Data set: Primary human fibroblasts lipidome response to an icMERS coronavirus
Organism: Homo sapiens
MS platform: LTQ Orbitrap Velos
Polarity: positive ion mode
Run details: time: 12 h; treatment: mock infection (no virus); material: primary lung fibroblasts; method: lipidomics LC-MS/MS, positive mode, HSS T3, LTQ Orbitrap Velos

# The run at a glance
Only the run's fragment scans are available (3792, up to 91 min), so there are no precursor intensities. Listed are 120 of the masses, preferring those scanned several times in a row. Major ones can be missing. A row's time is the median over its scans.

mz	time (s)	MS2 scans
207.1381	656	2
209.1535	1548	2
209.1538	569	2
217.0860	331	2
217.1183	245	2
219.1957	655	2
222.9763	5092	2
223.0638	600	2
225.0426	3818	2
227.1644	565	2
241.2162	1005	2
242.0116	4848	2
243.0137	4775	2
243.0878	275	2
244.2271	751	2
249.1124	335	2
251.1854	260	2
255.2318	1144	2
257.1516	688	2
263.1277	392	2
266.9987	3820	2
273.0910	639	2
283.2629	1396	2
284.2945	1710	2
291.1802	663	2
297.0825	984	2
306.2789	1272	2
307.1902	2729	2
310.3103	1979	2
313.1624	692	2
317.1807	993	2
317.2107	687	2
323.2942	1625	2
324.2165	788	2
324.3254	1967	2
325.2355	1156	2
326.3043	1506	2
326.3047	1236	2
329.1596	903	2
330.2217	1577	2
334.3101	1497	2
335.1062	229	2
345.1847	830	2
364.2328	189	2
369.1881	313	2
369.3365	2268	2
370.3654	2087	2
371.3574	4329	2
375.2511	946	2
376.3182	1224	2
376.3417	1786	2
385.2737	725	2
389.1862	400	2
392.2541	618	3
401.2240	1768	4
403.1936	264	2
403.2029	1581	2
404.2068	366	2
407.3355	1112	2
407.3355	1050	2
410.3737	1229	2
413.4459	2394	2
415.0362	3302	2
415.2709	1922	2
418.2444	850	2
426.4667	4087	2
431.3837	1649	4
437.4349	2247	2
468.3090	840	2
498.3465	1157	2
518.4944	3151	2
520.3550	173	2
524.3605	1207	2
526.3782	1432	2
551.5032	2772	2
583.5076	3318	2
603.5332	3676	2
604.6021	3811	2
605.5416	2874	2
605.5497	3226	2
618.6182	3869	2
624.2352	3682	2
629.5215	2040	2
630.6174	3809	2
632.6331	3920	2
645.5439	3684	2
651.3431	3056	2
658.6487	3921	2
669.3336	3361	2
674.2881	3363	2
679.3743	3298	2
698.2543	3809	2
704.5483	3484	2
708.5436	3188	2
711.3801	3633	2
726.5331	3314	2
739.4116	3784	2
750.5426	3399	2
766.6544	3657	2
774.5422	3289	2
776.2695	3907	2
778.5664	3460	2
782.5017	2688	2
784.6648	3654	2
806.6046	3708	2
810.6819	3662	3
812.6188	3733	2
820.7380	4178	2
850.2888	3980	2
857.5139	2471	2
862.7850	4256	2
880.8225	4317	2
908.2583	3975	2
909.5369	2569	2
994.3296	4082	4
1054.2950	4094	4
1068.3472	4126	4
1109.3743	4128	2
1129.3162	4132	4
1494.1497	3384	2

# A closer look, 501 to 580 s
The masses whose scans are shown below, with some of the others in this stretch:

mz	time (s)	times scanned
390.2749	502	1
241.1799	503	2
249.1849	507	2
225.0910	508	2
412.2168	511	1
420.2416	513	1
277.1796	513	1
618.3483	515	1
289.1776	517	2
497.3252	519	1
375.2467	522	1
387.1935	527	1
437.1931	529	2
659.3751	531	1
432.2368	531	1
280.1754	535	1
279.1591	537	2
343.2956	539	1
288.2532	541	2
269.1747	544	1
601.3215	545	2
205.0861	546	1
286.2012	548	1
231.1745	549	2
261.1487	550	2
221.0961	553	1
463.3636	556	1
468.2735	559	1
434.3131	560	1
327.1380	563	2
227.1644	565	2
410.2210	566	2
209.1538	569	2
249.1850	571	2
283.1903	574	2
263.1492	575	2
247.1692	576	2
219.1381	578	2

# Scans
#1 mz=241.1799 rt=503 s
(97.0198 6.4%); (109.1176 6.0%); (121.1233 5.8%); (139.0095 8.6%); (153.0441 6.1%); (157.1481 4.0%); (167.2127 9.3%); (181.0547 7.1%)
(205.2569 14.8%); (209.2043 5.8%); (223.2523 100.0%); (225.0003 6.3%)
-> Ion formula C14H25O3+; adduct and structure open. This scan alone may not settle the call. Some main peaks are unassigned, so the spectrum may be mixed.

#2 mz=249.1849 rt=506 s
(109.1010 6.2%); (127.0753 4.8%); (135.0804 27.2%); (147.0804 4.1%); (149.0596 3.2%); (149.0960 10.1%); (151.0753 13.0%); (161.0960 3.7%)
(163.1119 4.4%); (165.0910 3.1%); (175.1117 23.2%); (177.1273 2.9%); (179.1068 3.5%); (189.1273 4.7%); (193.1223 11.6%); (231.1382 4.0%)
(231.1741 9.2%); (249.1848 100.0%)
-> Ion formula C16H25O2+; adduct and structure open. Estimated probability 1.00.
Peaks:
- 109.1010: C8H13+
- 127.0753: C7H11O2+
- 135.0804: C9H11O+
- 147.0804: C10H11O+
- 149.0596: C9H9O2+
- 149.0960: C10H13O+
- 151.0753: C9H11O2+ loss of C7H14
- 161.0960: C11H13O+ loss of C5H12O
- 163.1119: C11H15O+ loss of C5H10O
- 165.0910: C10H13O2+ loss of C6H12
- 175.1117: C12H15O+ loss of C4H10O
- 177.1273: C12H17O+ loss of C4H8O
- 179.1068: C11H15O2+ loss of C5H10
- 189.1273: C13H17O+ loss of C3H8O
- 193.1223: C12H17O2+ loss of C4H8
- 231.1741: C16H23O+ loss of H2O
- 249.1848: precursor

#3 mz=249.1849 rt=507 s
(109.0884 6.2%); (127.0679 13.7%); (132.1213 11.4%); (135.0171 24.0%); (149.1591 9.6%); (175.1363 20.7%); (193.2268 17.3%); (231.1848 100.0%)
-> Ion formula C16H25O2+; adduct and structure open. This scan alone may not settle the call. Some main peaks are unassigned, so the spectrum may be mixed.

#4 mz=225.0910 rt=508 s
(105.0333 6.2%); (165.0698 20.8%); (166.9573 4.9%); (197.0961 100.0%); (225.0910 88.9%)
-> [M+H-H2O]+ of C15H14O3; best candidate, uncertain: methyl 2-hydroxy-2,2-diphenylacetate, COC(=O)C(O)(c1ccccc1)c1ccccc1. Estimated probability 0.51.
Peaks:
- 105.0333: C7H5O+
- 165.0698: C13H9+ loss of C2H4O2
- 197.0961: C14H13O+ loss of CO
- 225.0910: precursor
Chance of each structure for C15H14O3 [M+H-H2O]+:
- methyl 2-hydroxy-2,2-diphenylacetate, COC(=O)C(O)(c1ccccc1)c1ccccc1 51%
- something else 49%

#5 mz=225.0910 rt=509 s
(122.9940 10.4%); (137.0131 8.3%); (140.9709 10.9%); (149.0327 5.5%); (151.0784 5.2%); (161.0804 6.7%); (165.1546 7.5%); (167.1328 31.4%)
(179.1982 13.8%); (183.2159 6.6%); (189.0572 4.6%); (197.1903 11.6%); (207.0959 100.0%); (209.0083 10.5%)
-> Ion formula C15H13O2+; adduct and structure open. This scan alone may not settle the call. Some main peaks are unassigned, so the spectrum may be mixed.

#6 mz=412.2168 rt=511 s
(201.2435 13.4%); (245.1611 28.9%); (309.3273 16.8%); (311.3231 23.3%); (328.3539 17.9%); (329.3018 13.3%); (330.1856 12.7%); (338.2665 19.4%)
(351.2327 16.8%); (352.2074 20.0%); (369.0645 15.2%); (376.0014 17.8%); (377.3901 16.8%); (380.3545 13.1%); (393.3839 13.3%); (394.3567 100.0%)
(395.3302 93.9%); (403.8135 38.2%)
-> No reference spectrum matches. No confident formula.

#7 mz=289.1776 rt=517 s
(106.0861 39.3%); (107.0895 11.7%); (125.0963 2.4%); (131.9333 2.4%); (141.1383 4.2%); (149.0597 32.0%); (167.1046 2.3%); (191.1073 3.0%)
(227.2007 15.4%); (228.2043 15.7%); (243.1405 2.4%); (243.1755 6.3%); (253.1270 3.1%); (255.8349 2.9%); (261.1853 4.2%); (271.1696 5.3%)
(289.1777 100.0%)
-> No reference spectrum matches. No confident formula. Fragments with one fitting formula: 141.1383 C8H17N2+, 125.0963 C8H13O+, 106.0861 C4H12NO2+.

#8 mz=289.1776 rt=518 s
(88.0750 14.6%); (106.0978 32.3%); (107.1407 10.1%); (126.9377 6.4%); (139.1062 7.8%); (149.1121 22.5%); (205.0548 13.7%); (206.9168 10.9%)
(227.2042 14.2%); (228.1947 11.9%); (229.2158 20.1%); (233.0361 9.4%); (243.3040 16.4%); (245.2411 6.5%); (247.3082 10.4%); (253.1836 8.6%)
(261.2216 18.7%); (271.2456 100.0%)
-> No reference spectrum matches. No confident formula. Fragments with one fitting formula: 106.0978 C3H12N3O+, 88.0750 C4H10NO+.

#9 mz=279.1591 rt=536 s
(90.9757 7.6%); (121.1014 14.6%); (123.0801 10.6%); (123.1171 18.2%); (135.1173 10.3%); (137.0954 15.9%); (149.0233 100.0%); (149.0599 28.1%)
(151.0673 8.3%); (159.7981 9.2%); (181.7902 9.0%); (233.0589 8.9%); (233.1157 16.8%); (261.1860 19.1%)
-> Likely formula C16H22O4 ([M+H]+, ion C16H23O4+). Estimated probability 0.86. Class: Benzene and substituted derivatives.
Peaks:
- 121.1014: C9H13+
- 123.0801: C8H11O+
- 123.1171: C9H15+
- 135.1173: C10H15+
- 137.0954: C9H13O+
- 149.0233: C8H5O3+
- 149.0599: C9H9O2+
Chance of each structure for C16H22O4 [M+H]+:
- Dibutyl phthalate, CCCCOC(=O)c1ccccc1C(=O)OCCCC 13%
- Diisobutyl phthalate, CC(C)COC(=O)c1ccccc1C(=O)OCC(C)C 3%
- something else 84%

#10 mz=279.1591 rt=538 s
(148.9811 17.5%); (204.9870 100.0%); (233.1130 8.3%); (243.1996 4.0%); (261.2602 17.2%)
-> Ion formula C16H23O4+; adduct and structure open. This scan alone may not settle the call. Some main peaks are unassigned, so the spectrum may be mixed.

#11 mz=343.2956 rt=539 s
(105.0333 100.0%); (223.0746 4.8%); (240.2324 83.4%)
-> Ion formula C19H39N2O3+; adduct and structure open. Estimated probability 1.00.
Peaks:
- 105.0333: C7H5O+
- 240.2324: C15H30NO+

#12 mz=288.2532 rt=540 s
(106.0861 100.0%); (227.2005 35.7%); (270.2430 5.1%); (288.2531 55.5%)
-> Tentatively Lauryl diethanolamide, CCCCCCCCCCCC(=O)N(CCO)CCO or a related isomer (C16H33NO3, [M+H]+). Estimated probability 0.67. Class: Fatty Acyls.
Peaks:
- 106.0861: C4H12NO2+
- 227.2005: C14H27O2+ loss of C2H7NO
- 270.2430: C16H32NO2+ loss of H2O
- 288.2531: precursor

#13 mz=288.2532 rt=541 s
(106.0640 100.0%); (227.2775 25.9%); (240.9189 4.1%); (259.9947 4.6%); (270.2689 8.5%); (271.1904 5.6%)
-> Best ion formula, uncertain: C16H34NO3+.

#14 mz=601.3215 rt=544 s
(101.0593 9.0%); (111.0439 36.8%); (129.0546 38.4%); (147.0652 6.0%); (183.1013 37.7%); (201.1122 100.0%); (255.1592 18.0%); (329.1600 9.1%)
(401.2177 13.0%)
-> Likely (AA-BD)3 cyclic, O=C1CCCCC(=O)OCCCCOC(=O)CCCCC(=O)OCCCCOC(=O)CCCCC(=O)OCCCCO1 (C30H48O12, [M+H]+). Estimated probability 0.80.
Peaks:
- 101.0593: C5H9O2+
- 111.0439: C6H7O2+
- 129.0546: C6H9O3+
- 147.0652: C6H11O4+
- 183.1013: C10H15O3+
- 201.1122: C10H17O4+
- 255.1592: C14H23O4+
- 329.1600: C16H25O7+
- 401.2177: C20H33O8+
Chance of each structure for C30H48O12 [M+H]+:
- (AA-BD)3 cyclic, O=C1CCCCC(=O)OCCCCOC(=O)CCCCC(=O)OCCCCOC(=O)CCCCC(=O)OCCCCO1 80%
- something else 20%

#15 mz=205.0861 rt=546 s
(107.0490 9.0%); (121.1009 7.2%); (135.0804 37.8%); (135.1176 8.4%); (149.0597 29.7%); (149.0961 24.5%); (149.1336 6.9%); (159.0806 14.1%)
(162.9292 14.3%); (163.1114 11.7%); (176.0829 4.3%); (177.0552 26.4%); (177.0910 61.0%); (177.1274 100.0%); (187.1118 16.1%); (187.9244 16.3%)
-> Best ion formula, uncertain: C12H13O3+. Estimated probability 0.71.
Peaks:
- 107.0490: C7H7O+ loss of C5H6O2
- 121.1009: C9H13+ loss of C3O3
- 135.0804: C9H11O+ loss of C3H2O2
- 149.0597: C9H9O2+ loss of C3H4O
- 149.0961: C10H13O+ loss of C2O2
- 159.0806: C11H11O+ loss of CH2O2
- 177.0552: C10H9O3+ loss of C2H4
- 177.0910: C11H13O2+ loss of CO

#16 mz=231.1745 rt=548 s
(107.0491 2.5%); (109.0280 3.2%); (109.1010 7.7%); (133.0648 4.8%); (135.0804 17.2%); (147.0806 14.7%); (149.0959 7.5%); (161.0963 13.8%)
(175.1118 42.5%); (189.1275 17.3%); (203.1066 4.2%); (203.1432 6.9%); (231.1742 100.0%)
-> Ion formula C16H23O+; adduct and structure open. Estimated probability 0.99.
Peaks:
- 107.0491: C7H7O+
- 109.1010: C8H13+
- 133.0648: C9H9O+ loss of C7H14
- 135.0804: C9H11O+ loss of C7H12
- 147.0806: C10H11O+ loss of C6H12
- 149.0959: C10H13O+ loss of C6H10
- 161.0963: C11H13O+ loss of C5H10
- 175.1118: C12H15O+ loss of C4H8
- 189.1275: C13H17O+ loss of C3H6
- 203.1432: C14H19O+ loss of C2H4
- 231.1742: precursor

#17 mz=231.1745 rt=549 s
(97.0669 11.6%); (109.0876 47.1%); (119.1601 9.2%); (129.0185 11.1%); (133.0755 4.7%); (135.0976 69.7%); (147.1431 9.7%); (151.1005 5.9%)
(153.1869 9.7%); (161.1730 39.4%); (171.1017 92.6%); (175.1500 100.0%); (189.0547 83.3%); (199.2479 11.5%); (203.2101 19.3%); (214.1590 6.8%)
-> Ion formula C16H23O+; adduct and structure open. This scan alone may not settle the call. Some main peaks are unassigned, so the spectrum may be mixed.

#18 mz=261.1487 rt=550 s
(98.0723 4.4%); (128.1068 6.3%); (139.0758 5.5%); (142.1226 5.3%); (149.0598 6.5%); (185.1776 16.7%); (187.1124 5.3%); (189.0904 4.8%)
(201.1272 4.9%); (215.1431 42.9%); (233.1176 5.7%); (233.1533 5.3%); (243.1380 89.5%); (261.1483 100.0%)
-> Likely formula C16H20O3 ([M+H]+, ion C16H21O3+). Estimated probability 0.82.
Peaks:
- 139.0758: C8H11O2+
- 149.0598: C9H9O2+
- 187.1124: C13H15O+ loss of C3H6O2
- 189.0904: C12H13O2+ loss of C4H8O
- 201.1272: C14H17O+ loss of C2H4O2
- 215.1431: C15H19O+ loss of CH2O2
- 233.1176: C14H17O3+ loss of C2H4
- 233.1533: C15H21O2+ loss of CO
- 243.1380: C16H19O2+ loss of H2O
- 261.1483: precursor

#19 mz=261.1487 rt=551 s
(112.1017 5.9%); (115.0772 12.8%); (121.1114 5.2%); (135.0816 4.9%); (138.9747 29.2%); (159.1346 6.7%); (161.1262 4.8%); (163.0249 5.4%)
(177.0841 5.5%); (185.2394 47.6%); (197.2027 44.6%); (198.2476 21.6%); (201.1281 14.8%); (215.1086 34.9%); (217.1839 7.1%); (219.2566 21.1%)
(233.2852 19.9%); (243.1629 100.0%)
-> Ion formula C16H21O3+; adduct and structure open. This scan alone may not settle the call. Some main peaks are unassigned, so the spectrum may be mixed.

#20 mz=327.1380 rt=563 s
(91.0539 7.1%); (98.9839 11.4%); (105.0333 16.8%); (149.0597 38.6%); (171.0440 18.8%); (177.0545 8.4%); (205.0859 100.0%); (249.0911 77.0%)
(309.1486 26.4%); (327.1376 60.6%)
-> Likely formula C23H18O2 ([M+H]+, ion C23H19O2+). This scan alone may not settle the call. Estimated probability 0.74.
Peaks:
- 91.0539: C7H7+
- 105.0333: C7H5O+
- 149.0597: C9H9O2+
- 171.0440: C11H7O2+
- 249.0911: C17H13O2+ loss of C6H6
- 327.1376: precursor

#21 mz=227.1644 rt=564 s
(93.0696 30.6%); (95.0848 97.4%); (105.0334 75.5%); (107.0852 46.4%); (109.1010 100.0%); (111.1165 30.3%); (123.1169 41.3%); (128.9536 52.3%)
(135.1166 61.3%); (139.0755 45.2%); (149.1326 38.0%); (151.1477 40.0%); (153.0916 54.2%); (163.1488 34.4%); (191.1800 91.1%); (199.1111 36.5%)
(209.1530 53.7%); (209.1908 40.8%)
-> Likely formula C13H22O3 ([M+H]+, ion C13H23O3+). Estimated probability 0.94.
Peaks:
- 93.0696: C7H9+
- 95.0848: C7H11+
- 105.0334: C7H5O+
- 107.0852: C8H11+
- 109.1010: C8H13+
- 111.1165: C8H15+
- 123.1169: C9H15+
- 135.1166: C10H15+ loss of C3H8O3
- 139.0755: C8H11O2+ loss of C5H12O
- 149.1326: C11H17+ loss of C2H6O3
- 151.1477: C11H19+ loss of C2H4O3
- 153.0916: C9H13O2+ loss of C4H10O
- 163.1488: C12H19+ loss of CH2O2 + H2O
- 209.1530: C13H21O2+ loss of H2O

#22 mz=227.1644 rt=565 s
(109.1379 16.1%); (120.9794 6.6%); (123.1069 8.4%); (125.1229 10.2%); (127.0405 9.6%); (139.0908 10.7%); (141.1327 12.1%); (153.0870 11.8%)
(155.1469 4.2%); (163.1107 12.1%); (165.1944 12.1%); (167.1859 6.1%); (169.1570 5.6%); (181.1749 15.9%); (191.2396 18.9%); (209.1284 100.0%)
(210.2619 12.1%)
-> Ion formula C13H23O3+; adduct and structure open. This scan alone may not settle the call. Some main peaks are unassigned, so the spectrum may be mixed.

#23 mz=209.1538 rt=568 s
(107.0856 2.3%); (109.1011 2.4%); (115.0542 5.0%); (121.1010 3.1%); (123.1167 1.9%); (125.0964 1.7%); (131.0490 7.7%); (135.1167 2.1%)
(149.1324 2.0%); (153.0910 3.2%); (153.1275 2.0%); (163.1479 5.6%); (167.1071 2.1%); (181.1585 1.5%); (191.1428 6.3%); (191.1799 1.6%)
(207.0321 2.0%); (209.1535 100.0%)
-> Comes out with scan 21, and the two masses fit one molecule, C13H22O3, as [M+H]+ there and [M+H-H2O]+ here. That would make the ion C13H21O2+.
Peaks:
- 107.0856: C8H11+
- 109.1011: C8H13+
- 121.1010: C9H13+ loss of C4H8O2
- 123.1167: C9H15+ loss of C4H6O2
- 125.0964: C8H13O+ loss of C5H8O
- 135.1167: C10H15+ loss of C3H6O2
- 149.1324: C11H17+ loss of C2H4O2
- 153.0910: C9H13O2+ loss of C4H8
- 153.1275: C10H17O+ loss of C3H4O
- 163.1479: C12H19+ loss of CH2O2
- 167.1071: C10H15O2+ loss of C3H6
- 181.1585: C12H21O+ loss of CO
- 191.1428: C13H19O+ loss of H2O
- 209.1535: precursor

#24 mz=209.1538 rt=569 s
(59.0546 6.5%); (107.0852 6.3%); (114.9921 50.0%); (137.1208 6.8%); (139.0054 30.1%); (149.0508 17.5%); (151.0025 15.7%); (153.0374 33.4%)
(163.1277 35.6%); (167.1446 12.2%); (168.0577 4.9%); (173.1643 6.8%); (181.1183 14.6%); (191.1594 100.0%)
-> Appears at about the same time as scan 21, and together they fit one molecule, C13H22O3, as [M+H]+ there and [M+H-H2O]+ here. The ion is then C13H21O2+.

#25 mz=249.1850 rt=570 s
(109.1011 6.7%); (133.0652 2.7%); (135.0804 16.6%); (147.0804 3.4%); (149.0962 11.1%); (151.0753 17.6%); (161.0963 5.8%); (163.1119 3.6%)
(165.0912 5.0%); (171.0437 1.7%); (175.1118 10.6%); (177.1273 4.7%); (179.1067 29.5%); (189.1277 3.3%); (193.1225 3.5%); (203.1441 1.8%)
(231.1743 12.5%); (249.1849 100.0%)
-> Likely formula C16H24O2 ([M+H]+, ion C16H25O2+). Estimated probability 0.96.
Peaks:
- 109.1011: C8H13+
- 133.0652: C9H9O+
- 135.0804: C9H11O+
- 147.0804: C10H11O+
- 149.0962: C10H13O+
- 151.0753: C9H11O2+ loss of C7H14
- 161.0963: C11H13O+ loss of C5H12O
- 163.1119: C11H15O+ loss of C5H10O
- 165.0912: C10H13O2+ loss of C6H12
- 175.1118: C12H15O+ loss of C4H10O
- 177.1273: C12H17O+ loss of C4H8O
- 179.1067: C11H15O2+ loss of C5H10
- 189.1277: C13H17O+ loss of C3H8O
- 193.1225: C12H17O2+ loss of C4H8
- 231.1743: C16H23O+ loss of H2O
- 249.1849: precursor

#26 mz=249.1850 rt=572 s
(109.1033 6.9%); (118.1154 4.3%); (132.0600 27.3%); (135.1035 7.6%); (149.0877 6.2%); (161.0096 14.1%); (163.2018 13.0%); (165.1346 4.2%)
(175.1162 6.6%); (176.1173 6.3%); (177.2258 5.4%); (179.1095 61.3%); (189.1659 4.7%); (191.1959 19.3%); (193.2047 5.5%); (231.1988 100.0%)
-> Ion formula C16H25O2+; adduct and structure open. This scan alone may not settle the call. Some main peaks are unassigned, so the spectrum may be mixed.

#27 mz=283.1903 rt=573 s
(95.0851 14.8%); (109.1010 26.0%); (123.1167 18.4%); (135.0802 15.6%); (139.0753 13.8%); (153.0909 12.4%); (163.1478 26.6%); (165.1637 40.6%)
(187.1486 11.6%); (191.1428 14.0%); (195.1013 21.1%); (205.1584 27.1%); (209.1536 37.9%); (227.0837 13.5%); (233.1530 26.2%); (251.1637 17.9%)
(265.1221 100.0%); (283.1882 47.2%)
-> Likely formula C16H26O4 ([M+H]+, ion C16H27O4+). Estimated probability 0.84.
Peaks:
- 95.0851: C7H11+
- 109.1010: C8H13+
- 123.1167: C9H15+
- 135.0802: C9H11O+
- 139.0753: C8H11O2+
- 153.0909: C9H13O2+
- 163.1478: C12H19+
- 165.1637: C12H21+
- 187.1486: C14H19+
- 191.1428: C13H19O+ loss of C3H8O3
- 195.1013: C11H15O3+ loss of C5H12O
- 205.1584: C14H21O+ loss of C2H6O3
- 209.1536: C13H21O2+ loss of C3H6O2
- 233.1530: C15H21O2+
- 251.1637: C15H23O3+ loss of CH4O
- 283.1882: precursor

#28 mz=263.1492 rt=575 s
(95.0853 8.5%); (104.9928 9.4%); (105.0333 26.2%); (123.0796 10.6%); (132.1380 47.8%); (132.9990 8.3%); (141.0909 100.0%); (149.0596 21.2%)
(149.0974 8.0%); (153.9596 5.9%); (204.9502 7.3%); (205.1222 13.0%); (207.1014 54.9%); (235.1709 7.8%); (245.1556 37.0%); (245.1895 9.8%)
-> Likely formula C12H22O6 ([M+H]+, ion C12H23O6+). This ion alone may not settle the call. Estimated probability 0.76.
Peaks:
- 95.0853: C7H11+
- 105.0333: C7H5O+
- 123.0796: C8H11O+
- 141.0909: C8H13O2+
- 149.0596: C9H9O2+

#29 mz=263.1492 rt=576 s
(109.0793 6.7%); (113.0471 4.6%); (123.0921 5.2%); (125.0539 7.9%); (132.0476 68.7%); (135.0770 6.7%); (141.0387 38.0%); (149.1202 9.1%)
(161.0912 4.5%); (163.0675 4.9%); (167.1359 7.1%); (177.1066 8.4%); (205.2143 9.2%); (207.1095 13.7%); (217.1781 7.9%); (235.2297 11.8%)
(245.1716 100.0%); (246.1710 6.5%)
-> Best ion formula, uncertain: C12H23O6+. This ion alone may not settle the call. Some main peaks are unassigned, so the spectrum may be mixed.

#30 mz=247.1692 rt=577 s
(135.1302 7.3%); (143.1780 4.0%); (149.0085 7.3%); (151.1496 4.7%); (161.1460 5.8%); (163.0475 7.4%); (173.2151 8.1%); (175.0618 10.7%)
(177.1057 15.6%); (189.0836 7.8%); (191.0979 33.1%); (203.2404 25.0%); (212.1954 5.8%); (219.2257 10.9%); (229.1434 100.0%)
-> Ion formula C16H23O2+; adduct and structure open. This scan alone may not settle the call. Some main peaks are unassigned, so the spectrum may be mixed.

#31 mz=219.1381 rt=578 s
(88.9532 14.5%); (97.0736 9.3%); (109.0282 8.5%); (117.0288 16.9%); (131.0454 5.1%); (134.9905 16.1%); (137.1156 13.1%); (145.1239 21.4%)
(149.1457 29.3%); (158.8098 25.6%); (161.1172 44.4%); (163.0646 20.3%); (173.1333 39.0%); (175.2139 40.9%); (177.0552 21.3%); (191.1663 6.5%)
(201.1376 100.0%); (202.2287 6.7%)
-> Ion formula C14H19O2+; adduct and structure open. This scan alone may not settle the call. Some main peaks are unassigned, so the spectrum may be mixed.

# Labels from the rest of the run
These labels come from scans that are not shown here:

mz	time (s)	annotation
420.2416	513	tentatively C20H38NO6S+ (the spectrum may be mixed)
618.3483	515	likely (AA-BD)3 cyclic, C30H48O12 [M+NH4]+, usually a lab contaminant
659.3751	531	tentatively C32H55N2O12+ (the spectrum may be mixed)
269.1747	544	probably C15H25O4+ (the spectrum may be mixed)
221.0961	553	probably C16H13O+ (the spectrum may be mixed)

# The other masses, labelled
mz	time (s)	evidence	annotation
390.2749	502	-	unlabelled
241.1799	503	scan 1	probably C14H25O3+ (the spectrum may be mixed)
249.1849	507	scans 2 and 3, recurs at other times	C16H25O2+ (perhaps background, or a peak's tail)
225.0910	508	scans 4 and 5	tentatively methyl 2-hydroxy-2,2-diphenylacetate, C15H14O3 [M+H-H2O]+
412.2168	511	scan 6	unlabelled
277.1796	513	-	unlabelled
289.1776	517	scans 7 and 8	unlabelled
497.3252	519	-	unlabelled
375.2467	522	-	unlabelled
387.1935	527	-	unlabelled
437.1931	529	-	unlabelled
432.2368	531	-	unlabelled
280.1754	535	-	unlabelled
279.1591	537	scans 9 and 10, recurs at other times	probably C16H22O4 [M+H]+ (perhaps background, or a peak's tail)
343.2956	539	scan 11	C19H39N2O3+
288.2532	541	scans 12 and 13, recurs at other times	tentatively Lauryl diethanolamide or an isomer, C16H33NO3 [M+H]+, usually a lab contaminant (perhaps background, or a peak's tail)
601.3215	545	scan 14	likely (AA-BD)3 cyclic, C30H48O12 [M+H]+, usually a lab contaminant
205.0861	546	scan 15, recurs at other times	tentatively C12H13O3+ (perhaps background, or a peak's tail)
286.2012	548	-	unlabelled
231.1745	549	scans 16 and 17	C16H23O+
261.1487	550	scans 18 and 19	probably C16H20O3 [M+H]+
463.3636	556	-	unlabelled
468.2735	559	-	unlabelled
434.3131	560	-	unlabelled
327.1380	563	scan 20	probably C23H18O2 [M+H]+
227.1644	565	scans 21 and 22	probably C13H22O3 [M+H]+
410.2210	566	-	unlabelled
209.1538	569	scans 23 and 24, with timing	probably [M+H-H2O]+ of the molecule that gives 227.1644 (C13H22O3)
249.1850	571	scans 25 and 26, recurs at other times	probably C16H24O2 [M+H]+ (perhaps background, or a peak's tail)
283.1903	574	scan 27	probably C16H26O4 [M+H]+
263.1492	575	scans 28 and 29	probably C12H22O6 [M+H]+
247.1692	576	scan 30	probably C16H23O2+ (the spectrum may be mixed)
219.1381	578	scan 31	probably C14H19O2+ (the spectrum may be mixed)

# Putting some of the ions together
- At 565 s, 2 masses probably come from one molecule, C13H22O3: 227.1644 [M+H]+ and 209.1538 [M+H-H2O]+.